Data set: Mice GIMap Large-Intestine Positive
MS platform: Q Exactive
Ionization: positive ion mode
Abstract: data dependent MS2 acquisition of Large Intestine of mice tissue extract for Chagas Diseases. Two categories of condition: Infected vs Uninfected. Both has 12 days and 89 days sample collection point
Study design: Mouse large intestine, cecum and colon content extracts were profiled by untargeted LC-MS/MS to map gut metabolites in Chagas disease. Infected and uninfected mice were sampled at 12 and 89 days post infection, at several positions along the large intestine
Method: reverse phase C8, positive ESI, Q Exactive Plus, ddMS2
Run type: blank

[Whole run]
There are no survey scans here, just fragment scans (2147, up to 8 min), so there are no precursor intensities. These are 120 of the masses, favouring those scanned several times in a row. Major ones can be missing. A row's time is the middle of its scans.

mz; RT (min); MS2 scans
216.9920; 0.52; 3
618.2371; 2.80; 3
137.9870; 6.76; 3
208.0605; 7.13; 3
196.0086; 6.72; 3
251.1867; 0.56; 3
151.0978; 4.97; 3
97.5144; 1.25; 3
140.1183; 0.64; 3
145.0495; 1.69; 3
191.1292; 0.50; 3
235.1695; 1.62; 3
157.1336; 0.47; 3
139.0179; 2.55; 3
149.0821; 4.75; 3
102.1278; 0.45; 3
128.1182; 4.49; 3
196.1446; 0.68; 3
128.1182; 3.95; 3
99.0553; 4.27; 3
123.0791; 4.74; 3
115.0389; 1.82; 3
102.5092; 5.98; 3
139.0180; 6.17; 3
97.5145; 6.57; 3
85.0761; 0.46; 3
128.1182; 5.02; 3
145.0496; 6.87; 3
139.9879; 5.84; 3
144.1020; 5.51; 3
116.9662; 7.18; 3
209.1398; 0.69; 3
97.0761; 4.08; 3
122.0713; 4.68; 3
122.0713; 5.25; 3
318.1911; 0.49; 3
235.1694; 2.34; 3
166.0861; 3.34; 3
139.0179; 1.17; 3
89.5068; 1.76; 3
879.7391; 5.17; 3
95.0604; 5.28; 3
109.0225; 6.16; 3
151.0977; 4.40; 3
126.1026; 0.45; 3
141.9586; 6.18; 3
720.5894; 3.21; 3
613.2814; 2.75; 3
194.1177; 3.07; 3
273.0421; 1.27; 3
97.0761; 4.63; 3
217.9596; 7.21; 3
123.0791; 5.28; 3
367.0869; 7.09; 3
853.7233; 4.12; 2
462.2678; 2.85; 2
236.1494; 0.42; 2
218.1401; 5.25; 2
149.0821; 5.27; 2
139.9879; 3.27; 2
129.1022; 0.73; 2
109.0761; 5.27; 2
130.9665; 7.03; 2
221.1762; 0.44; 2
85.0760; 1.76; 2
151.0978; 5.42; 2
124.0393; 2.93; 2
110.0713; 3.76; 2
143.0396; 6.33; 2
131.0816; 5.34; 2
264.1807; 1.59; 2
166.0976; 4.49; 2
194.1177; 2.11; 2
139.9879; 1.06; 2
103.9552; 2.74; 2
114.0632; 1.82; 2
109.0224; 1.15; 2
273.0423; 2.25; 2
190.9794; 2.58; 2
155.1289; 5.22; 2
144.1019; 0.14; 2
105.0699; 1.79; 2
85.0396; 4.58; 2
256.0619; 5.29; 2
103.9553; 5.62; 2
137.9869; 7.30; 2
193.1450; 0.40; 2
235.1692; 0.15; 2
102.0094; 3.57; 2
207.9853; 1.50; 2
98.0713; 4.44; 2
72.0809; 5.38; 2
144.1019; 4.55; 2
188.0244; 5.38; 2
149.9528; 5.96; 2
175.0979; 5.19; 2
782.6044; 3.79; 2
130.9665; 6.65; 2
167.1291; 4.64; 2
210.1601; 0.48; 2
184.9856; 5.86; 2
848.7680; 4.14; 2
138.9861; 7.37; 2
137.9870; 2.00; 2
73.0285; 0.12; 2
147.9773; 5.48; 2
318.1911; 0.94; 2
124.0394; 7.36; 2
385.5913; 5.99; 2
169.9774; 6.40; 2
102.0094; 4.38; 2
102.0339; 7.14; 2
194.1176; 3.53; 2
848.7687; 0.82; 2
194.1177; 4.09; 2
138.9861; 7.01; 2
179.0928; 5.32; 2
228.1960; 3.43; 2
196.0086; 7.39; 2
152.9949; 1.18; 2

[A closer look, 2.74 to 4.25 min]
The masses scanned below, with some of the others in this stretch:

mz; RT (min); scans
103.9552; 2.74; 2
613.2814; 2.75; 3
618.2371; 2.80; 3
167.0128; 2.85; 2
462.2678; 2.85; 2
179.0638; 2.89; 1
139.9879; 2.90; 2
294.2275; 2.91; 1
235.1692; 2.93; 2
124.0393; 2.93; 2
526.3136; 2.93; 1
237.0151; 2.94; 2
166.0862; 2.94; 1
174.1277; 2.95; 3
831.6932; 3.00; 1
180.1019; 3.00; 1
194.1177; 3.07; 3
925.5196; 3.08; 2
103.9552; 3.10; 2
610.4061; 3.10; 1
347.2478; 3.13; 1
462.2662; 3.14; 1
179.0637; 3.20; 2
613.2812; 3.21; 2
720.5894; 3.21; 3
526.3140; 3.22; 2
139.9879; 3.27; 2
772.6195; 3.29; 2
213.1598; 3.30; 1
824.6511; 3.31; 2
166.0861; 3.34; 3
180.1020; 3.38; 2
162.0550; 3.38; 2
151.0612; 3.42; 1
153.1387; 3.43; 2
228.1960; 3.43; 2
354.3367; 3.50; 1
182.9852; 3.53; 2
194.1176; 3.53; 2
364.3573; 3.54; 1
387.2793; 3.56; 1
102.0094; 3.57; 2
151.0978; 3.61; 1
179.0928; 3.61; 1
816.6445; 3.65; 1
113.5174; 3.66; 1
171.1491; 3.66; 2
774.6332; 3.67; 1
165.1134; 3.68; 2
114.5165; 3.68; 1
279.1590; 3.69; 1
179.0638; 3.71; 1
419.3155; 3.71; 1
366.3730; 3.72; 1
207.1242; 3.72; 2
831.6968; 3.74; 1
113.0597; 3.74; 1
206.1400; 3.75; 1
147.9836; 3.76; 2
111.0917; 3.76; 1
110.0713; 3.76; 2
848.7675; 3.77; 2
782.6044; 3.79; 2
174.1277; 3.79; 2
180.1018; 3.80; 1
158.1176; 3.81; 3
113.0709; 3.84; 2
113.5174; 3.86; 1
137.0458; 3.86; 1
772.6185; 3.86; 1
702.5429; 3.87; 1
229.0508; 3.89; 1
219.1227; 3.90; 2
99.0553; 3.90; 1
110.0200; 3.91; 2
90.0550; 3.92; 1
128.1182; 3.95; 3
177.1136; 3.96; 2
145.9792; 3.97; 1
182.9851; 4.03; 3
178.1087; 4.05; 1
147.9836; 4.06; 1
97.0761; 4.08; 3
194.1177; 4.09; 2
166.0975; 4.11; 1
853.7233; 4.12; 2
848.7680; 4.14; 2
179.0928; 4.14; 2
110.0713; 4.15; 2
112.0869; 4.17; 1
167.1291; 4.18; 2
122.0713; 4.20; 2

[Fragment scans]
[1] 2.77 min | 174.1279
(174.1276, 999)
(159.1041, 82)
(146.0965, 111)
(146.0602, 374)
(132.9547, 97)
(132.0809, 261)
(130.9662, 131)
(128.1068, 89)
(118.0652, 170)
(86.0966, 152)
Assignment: Composition C12H16N+; not identified further.
Possible structures (probability):
2,2,4-Trimethyl-1,2-dihydroquinoline, CC1=CC(C)(C)Nc2ccccc21 as [M+H]+ 0.15
2-(1,2,3,4-tetrahydroquinolin-2-yl)propan-2-ol, CC(C)(O)C1CCc2ccccc2N1 as [M+H-H2O]+ 0.04
something else 0.81
Fragment ions:
86.0966 C5H12N+
118.0652 C8H8N+
132.0809 C9H10N+
146.0965 C10H12N+
159.1041 C11H13N+•
174.1276 C12H16N+ (precursor)

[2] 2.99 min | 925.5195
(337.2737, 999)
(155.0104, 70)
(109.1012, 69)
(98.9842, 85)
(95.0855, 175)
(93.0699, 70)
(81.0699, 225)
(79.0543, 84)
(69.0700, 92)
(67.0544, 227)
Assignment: Best ion formula, uncertain: C45H83O15P2+.
Fragment ions:
67.0544 C5H7+
69.0700 C5H9+
79.0543 C6H7+
81.0699 C6H9+
93.0699 C7H9+
95.0855 C7H11+
98.9842 H4O4P+
109.1012 C8H13+
155.0104 C3H8O5P+
337.2737 C21H37O3+

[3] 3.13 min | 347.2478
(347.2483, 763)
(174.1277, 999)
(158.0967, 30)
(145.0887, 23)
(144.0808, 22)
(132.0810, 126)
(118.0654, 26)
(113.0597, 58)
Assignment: Possibly a dimer, [2M+H]+, monomer C12H15N (ion C24H31N2+).
Fragment ions:
132.0810 C9H10N+
174.1277 C12H16N+
347.2483 C24H31N2+ (precursor)

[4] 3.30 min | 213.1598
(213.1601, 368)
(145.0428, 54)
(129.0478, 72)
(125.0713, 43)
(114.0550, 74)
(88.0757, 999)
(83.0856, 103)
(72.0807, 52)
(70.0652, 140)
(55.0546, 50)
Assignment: C11H21N2O2+; most likely C11H20N2O2 as [M+H]+. No structure assigned. Likely class: Oxazinanes.
Possible structures for C11H20N2O2 [M+H]+ (probability):
N-cyclohexylmorpholine-4-carboxamide, O=C(NC1CCCCC1)N1CCOCC1 0.43
something else 0.57
Fragment ions:
55.0546 C4H7+
70.0652 C4H8N+
72.0807 C4H10N+
83.0856 C6H11+
88.0757 C4H10NO+
114.0550 C5H8NO2+
125.0713 C6H9N2O+
213.1601 C11H21N2O2+ (precursor)

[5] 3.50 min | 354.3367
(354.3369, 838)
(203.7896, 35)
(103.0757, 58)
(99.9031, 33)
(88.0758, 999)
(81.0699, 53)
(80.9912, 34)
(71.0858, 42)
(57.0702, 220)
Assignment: C22H44NO2+; most likely C22H43NO2 as [M+H]+. No structure assigned.
Possible structures for C22H43NO2 [M+H]+ (probability):
1-morpholin-4-yloctadecan-1-one, CCCCCCCCCCCCCCCCCC(=O)N1CCOCC1 0.11
something else 0.89
Fragment ions:
57.0702 C4H9+
71.0858 C5H11+
81.0699 C6H9+
88.0758 C4H10NO+
103.0757 C5H11O2+
354.3369 C22H44NO2+ (precursor)

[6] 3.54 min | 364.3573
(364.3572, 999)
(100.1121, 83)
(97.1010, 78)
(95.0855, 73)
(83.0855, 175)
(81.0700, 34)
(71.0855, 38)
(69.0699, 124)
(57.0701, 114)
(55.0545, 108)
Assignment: Composition C24H46NO+; not identified further.
Fragment ions:
55.0545 C4H7+
57.0701 C4H9+
69.0699 C5H9+
71.0855 C5H11+
81.0700 C6H9+
83.0855 C6H11+
95.0855 C7H11+
97.1010 C7H13+
100.1121 C6H14N+
364.3572 C24H46NO+ (precursor)

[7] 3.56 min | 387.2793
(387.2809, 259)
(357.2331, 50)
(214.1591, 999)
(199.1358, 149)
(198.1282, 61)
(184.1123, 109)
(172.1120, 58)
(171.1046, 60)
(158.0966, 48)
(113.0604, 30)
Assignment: Tentatively CC1=CC(C)(C)Nc2ccc(C(C)(C)c3ccc4c(c3)C(C)=CC(C)(C)N4)cc21 or a related isomer (C27H34N2, [M+H]+).
Possible structures for C27H34N2 [M+H]+ (probability):
CC1=CC(C)(C)Nc2ccc(C(C)(C)c3ccc4c(c3)C(C)=CC(C)(C)N4)cc21 0.36
CC1=CC(C)(C)Nc2cc(C(C)(C)c3ccc4c(c3)NC(C)(C)C=C4C)ccc21 0.07
something else 0.57
Fragment ions:
158.0966 C11H12N+
172.1120 C12H14N+
184.1123 C13H14N+
198.1282 C14H16N+
199.1358 C14H17N+•
214.1591 C15H20N+
357.2331 C25H29N2+
387.2809 C27H35N2+ (precursor)

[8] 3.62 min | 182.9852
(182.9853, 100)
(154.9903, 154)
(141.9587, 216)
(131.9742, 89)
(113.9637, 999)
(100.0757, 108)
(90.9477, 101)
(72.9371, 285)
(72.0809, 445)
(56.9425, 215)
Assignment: Probably not a sample metabolite as such: iron adduct ion, FeC5H7N2O2+.

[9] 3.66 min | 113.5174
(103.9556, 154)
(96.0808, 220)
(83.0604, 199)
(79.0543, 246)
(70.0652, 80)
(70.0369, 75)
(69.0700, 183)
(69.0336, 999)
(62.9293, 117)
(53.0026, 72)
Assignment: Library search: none. No confident formula.

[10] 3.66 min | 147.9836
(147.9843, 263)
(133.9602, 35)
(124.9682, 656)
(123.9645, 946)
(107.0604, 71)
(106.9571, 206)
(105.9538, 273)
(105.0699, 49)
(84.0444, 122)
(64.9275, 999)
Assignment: Reads as inorganic or metal-containing ion.

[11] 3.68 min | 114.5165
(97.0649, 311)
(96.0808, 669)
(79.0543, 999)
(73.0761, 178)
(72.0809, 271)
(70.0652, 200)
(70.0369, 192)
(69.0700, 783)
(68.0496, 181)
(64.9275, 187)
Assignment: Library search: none. No confident formula.

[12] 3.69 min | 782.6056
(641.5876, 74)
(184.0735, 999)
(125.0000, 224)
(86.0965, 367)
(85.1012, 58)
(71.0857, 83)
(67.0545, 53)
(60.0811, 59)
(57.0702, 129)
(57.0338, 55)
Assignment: Best ion formula, uncertain: C45H85NO7P+.
Fragment ions:
57.0338 C3H5O+
57.0702 C4H9+
60.0811 C3H10N+
67.0545 C5H7+
71.0857 C5H11+
85.1012 C6H13+
86.0965 C5H12N+
125.0000 C2H6O4P+
184.0735 C5H15NO4P+
641.5876 C43H77O3+

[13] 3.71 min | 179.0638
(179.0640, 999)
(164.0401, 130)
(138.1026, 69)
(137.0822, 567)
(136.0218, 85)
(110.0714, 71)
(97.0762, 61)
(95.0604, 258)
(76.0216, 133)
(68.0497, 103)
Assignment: Best ion formula, uncertain: C9H11N2S+. This spectrum alone may not be enough to confirm it.

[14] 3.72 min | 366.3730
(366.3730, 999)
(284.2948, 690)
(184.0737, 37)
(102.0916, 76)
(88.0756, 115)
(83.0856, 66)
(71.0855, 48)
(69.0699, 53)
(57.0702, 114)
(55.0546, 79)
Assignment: C24H48NO+; most likely C24H47NO as [M+H]+. No structure assigned.
Possible structures for C24H47NO [M+H]+ (probability):
N-cyclohexyloctadecanamide, CCCCCCCCCCCCCCCCCC(=O)NC1CCCCC1 0.54
something else 0.46
Fragment ions:
55.0546 C4H7+
57.0702 C4H9+
69.0699 C5H9+
71.0855 C5H11+
83.0856 C6H11+
88.0756 C4H10NO+
102.0916 C5H12NO+
284.2948 C18H38NO+
366.3730 C24H48NO+ (precursor)

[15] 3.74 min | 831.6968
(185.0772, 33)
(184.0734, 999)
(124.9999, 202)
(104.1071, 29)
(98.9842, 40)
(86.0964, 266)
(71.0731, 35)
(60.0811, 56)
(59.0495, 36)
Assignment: Composition C47H96N2O7P+; not identified further. Another ion of the same compound would help confirm this.
Fragment ions:
60.0811 C3H10N+
86.0964 C5H12N+
98.9842 H4O4P+
124.9999 C2H6O4P+
184.0734 C5H15NO4P+

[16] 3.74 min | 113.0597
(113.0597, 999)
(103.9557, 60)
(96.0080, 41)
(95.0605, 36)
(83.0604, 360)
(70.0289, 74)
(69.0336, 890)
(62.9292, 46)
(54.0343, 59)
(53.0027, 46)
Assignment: Composition C6H9O2+; not identified further. This scan alone may not settle the call.
Possible structures for C6H10O3 [M+H-H2O]+ (probability):
(Hydroxyethyl)methacrylate, C=C(C)C(=O)OCCO 0.44
something else 0.56
Fragment ions:
53.0027 C3HO+
69.0336 C4H5O+
113.0597 C6H9O2+ (precursor)

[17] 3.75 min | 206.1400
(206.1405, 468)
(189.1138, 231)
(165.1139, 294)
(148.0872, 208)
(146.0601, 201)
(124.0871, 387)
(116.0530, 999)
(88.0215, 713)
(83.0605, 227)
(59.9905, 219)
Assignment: Best ion formula, uncertain: C10H16N5+.

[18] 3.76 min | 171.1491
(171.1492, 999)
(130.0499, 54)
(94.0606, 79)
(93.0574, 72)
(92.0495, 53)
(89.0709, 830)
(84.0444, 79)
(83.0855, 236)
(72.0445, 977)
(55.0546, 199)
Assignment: C9H19N2O+; most likely C9H18N2O as [M+H]+. No structure assigned.
Possible structures for C9H18N2O [M+H]+ (probability):
3-Cyclohexyl-1,1-dimethylurea, CN(C)C(=O)NC1CCCCC1 0.27
something else 0.73
Fragment ions:
55.0546 C4H7+
72.0445 C3H6NO+
83.0855 C6H11+
84.0444 C4H6NO+
89.0709 C3H9N2O+
92.0495 C6H6N+
171.1492 C9H19N2O+ (precursor)

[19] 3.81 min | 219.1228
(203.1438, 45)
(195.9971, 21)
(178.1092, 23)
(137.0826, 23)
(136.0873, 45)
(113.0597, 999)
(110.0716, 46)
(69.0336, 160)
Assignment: C10H19O5+; most likely C10H18O5 as [M+H]+. No structure assigned. Another ion of the same compound would help confirm this.
Fragment ions:
69.0336 C4H5O+
113.0597 C6H9O2+

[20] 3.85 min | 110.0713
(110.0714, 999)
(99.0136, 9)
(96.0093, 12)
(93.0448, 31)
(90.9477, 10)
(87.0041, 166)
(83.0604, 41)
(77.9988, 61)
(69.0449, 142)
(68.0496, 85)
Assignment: Best ion formula, uncertain: C5H8N3+.
Fragment ions:
68.0496 C4H6N+
69.0449 C3H5N2+
83.0604 C4H7N2+
93.0448 C5H5N2+
110.0714 C5H8N3+ (precursor)

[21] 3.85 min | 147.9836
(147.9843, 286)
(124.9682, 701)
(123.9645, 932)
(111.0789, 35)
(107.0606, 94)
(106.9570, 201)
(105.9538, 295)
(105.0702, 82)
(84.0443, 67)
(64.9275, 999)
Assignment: Reads as inorganic or metal-containing ion.

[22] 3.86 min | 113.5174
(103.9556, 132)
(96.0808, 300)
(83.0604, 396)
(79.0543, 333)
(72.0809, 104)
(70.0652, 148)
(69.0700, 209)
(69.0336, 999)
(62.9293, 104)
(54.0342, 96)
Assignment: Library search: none. No confident formula.

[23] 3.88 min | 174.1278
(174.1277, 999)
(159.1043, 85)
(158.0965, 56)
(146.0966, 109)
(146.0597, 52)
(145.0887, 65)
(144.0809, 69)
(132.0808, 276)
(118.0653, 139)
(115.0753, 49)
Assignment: Tentatively 2,2,4-Trimethyl-1,2-dihydroquinoline, CC1=CC(C)(C)Nc2ccccc21 (C12H15N, [M+H]+).
Possible structures for C12H15N [M+H]+ (probability):
2,2,4-Trimethyl-1,2-dihydroquinoline, CC1=CC(C)(C)Nc2ccccc21 0.69
something else 0.31
Fragment ions:
118.0653 C8H8N+
132.0808 C9H10N+
144.0809 C10H10N+
145.0887 C10H11N+•
146.0966 C10H12N+
158.0965 C11H12N+
159.1043 C11H13N+•
174.1277 C12H16N+ (precursor)

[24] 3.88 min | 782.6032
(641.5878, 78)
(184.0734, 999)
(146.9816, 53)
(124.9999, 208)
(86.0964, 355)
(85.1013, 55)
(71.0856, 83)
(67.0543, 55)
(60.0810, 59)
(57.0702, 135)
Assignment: Best ion formula, uncertain: C45H85NO7P+. Another ion of the same compound would help confirm this.
Fragment ions:
57.0702 C4H9+
60.0810 C3H10N+
67.0543 C5H7+
71.0856 C5H11+
85.1013 C6H13+
86.0964 C5H12N+
124.9999 C2H6O4P+
184.0734 C5H15NO4P+
641.5878 C43H77O3+

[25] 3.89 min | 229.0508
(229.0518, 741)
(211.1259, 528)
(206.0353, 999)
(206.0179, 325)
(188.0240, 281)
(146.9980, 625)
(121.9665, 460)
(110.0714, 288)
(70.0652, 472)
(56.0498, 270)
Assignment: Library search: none. No confident formula. Fragments with one fitting formula: 110.0714 C5H8N3+, 70.0652 C4H8N+, 56.0498 C3H6N+. Often a marker: 110.0714 (histidine immonium), 70.0652 (proline immonium); isomers are possible.

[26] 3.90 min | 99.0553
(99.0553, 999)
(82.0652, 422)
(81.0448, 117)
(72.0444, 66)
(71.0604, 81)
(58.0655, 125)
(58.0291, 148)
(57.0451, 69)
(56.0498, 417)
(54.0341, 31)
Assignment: Composition C4H7N2O+; not identified further.
Fragment ions:
54.0341 C3H4N+
56.0498 C3H6N+
57.0451 C2H5N2+
58.0291 C2H4NO+
71.0604 C3H7N2+
72.0444 C3H6NO+
81.0448 C4H5N2+
99.0553 C4H7N2O+ (precursor)

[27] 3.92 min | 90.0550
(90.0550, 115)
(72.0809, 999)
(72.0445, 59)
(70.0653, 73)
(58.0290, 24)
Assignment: Composition C3H8NO2+; not identified further. Much of the strong signal is not assigned to this ion.

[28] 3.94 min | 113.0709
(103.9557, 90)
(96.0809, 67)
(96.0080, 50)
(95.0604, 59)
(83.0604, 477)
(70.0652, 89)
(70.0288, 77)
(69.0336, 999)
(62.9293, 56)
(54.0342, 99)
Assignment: C5H9N2O+; most likely C5H8N2O as [M+H]+. No structure assigned.
Possible structures for C5H8N2O [M+H]+ (probability):
2H-pyrimidin-1-ylmethanol, OCN1C=CC=NC1 0.12
something else 0.88
Fragment ions:
54.0342 C3H4N+
69.0336 C4H5O+
70.0288 C3H4NO+
70.0652 C4H8N+
83.0604 C4H7N2+
95.0604 C5H7N2+

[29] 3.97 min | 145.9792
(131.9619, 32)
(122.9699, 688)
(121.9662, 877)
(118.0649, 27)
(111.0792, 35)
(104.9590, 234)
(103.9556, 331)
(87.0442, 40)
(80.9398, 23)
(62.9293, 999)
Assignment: Reads as inorganic or metal-containing ion.

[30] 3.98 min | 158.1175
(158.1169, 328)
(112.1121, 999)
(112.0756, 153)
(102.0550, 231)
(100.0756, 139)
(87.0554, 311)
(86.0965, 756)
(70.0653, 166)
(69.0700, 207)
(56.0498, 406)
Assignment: C8H16NO2+; most likely C8H15NO2 as [M+H]+. No structure assigned. Likely class: Carboxylic acids and derivatives.
Possible structures for C8H15NO2 [M+H]+ (probability):
2-(ethenylamino)-4-methylpentanoic acid, C=CNC(CC(C)C)C(=O)O 0.13
2-methyl-4-(2-methylpropyl)-1,3-oxazolidin-5-one, CC(C)CC1NC(C)OC1=O 0.04
something else 0.83
Fragment ions:
56.0498 C3H6N+
69.0700 C5H9+
70.0653 C4H8N+
86.0965 C5H12N+
100.0756 C5H10NO+
102.0550 C4H8NO2+
112.0756 C6H10NO+
112.1121 C7H14N+
158.1169 C8H16NO2+ (precursor)

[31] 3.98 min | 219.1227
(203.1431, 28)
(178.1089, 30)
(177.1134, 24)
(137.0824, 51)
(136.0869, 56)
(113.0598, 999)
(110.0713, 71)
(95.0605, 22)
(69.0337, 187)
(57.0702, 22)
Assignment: C10H19O5+; most likely C10H18O5 as [M+H]+. No structure assigned. This spectrum alone may not be enough to confirm it.
Fragment ions:
69.0337 C4H5O+
113.0598 C6H9O2+

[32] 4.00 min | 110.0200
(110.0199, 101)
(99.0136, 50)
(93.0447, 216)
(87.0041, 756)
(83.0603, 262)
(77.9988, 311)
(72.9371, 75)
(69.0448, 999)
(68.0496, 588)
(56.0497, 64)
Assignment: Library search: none. No confident formula.

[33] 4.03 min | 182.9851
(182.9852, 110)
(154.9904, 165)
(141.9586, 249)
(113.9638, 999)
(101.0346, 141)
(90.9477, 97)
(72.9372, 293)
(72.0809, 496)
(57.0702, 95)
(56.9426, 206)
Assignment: Probably not a sample metabolite as such: iron adduct ion, FeC5H7N2O2+.

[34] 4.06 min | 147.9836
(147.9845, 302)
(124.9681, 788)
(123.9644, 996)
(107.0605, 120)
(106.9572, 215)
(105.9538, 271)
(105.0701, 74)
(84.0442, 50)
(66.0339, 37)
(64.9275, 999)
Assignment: Reads as inorganic or metal-containing ion.

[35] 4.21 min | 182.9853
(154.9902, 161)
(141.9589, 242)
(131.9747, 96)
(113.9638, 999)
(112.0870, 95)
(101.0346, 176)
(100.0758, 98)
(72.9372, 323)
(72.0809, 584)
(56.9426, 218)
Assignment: Probably not a sample metabolite as such: iron adduct ion, FeC5H7N2O2+.

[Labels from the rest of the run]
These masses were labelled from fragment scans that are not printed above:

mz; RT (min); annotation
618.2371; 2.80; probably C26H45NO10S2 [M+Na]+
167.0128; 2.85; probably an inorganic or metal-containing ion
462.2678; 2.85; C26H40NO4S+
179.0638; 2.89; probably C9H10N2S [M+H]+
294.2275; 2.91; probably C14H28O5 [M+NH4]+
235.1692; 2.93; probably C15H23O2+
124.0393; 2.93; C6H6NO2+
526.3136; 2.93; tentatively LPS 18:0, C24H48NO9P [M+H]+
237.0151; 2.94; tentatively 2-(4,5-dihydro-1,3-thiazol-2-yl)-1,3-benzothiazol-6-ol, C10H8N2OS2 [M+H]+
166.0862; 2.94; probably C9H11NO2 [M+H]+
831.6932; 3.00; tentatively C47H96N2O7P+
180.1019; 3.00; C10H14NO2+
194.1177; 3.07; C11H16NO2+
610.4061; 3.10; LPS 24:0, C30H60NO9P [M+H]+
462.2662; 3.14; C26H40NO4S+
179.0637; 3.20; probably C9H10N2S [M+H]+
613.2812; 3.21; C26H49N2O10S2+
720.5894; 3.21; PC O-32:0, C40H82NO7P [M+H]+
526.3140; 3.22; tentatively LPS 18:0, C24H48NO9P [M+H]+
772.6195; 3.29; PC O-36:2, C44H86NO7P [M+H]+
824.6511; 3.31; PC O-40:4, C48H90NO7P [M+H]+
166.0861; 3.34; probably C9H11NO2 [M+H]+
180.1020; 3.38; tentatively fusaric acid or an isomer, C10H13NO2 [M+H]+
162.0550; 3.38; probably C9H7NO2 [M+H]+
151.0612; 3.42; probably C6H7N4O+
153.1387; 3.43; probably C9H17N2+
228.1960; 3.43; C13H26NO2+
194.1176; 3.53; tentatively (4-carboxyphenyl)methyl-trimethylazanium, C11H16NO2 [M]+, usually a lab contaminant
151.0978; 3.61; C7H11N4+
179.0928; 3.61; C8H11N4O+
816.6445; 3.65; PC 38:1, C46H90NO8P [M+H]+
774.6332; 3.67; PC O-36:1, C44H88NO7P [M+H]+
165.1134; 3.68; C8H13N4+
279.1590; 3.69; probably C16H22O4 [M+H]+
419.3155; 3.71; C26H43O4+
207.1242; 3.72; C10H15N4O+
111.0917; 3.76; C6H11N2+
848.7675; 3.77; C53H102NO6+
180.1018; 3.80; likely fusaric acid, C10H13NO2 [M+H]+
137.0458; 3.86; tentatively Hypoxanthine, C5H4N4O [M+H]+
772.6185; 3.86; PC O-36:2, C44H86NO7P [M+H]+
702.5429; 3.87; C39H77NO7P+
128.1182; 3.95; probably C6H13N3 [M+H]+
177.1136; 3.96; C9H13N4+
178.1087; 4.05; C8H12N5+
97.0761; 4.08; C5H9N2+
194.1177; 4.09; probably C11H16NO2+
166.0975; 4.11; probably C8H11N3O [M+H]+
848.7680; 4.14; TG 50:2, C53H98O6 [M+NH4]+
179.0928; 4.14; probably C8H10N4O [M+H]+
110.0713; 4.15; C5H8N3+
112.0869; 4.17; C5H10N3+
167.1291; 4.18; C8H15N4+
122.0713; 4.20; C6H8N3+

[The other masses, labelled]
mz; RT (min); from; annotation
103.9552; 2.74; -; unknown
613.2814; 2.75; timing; probably [M+NH4]+ of the molecule that gives 618.2371 (C26H45NO10S2)
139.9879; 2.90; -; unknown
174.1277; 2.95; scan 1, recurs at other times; C12H16N+ (perhaps background, or a peak's tail)
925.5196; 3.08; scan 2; tentatively C45H83O15P2+
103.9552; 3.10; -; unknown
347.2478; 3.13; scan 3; C24H31N2+
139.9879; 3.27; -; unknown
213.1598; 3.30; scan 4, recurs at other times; probably C11H20N2O2 [M+H]+ (perhaps background, or a peak's tail)
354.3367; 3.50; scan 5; probably C22H43NO2 [M+H]+
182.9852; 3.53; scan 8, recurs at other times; probably an iron adduct ion (perhaps background, or a peak's tail)
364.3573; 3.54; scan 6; C24H46NO+
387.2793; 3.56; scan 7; tentatively CC1=CC(C)(C)Nc2ccc(C(C)(C)c3ccc4c(c3)C(C)=CC(C)(C)N4)cc21 or an isomer, C27H34N2 [M+H]+, usually a lab contaminant
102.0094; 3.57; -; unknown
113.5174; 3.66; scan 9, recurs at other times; unknown (perhaps background, or a peak's tail)
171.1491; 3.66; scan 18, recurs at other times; probably C9H18N2O [M+H]+ (perhaps background, or a peak's tail)
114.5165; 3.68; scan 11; unknown
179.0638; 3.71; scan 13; tentatively C9H11N2S+
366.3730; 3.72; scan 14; probably C24H47NO [M+H]+
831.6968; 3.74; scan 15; probably C47H96N2O7P+
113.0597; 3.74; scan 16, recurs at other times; probably C6H9O2+ (perhaps background, or a peak's tail)
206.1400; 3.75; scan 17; tentatively C10H16N5+
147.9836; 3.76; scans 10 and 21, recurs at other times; probably an inorganic or metal-containing ion (perhaps background, or a peak's tail)
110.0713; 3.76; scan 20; tentatively C5H8N3+
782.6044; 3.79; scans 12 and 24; tentatively C45H85NO7P+
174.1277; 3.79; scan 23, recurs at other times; tentatively 2,2,4-Trimethyl-1,2-dihydroquinoline, C12H15N [M+H]+, usually a lab contaminant (perhaps background, or a peak's tail)
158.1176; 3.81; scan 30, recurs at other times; probably C8H15NO2 [M+H]+ (perhaps background, or a peak's tail)
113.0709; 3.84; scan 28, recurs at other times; probably C5H8N2O [M+H]+ (perhaps background, or a peak's tail)
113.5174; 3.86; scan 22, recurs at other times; unknown (perhaps background, or a peak's tail)
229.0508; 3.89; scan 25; unknown
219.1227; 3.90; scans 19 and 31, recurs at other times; probably C10H18O5 [M+H]+ (perhaps background, or a peak's tail)
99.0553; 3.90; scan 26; C4H7N2O+
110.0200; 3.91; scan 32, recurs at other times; unknown (perhaps background, or a peak's tail)
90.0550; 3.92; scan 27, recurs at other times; probably C3H8NO2+ (the spectrum may be mixed) (perhaps background, or a peak's tail)
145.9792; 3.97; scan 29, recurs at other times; probably an inorganic or metal-containing ion (perhaps background, or a peak's tail)
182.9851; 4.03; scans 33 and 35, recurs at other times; probably an iron adduct ion (perhaps background, or a peak's tail)
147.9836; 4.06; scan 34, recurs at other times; probably an inorganic or metal-containing ion (perhaps background, or a peak's tail)
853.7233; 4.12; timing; probably [M+Na]+ of the molecule that gives 848.7680 (TG 50:2)

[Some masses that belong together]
- At 2.80 min, 2 masses probably come from one molecule, C26H45NO10S2: 618.2371 [M+Na]+ and 613.2814 [M+NH4]+.
- At 4.14 min, 2 masses probably come from one molecule, TG 50:2 (C53H98O6): 848.7680 [M+NH4]+ and 853.7233 [M+Na]+.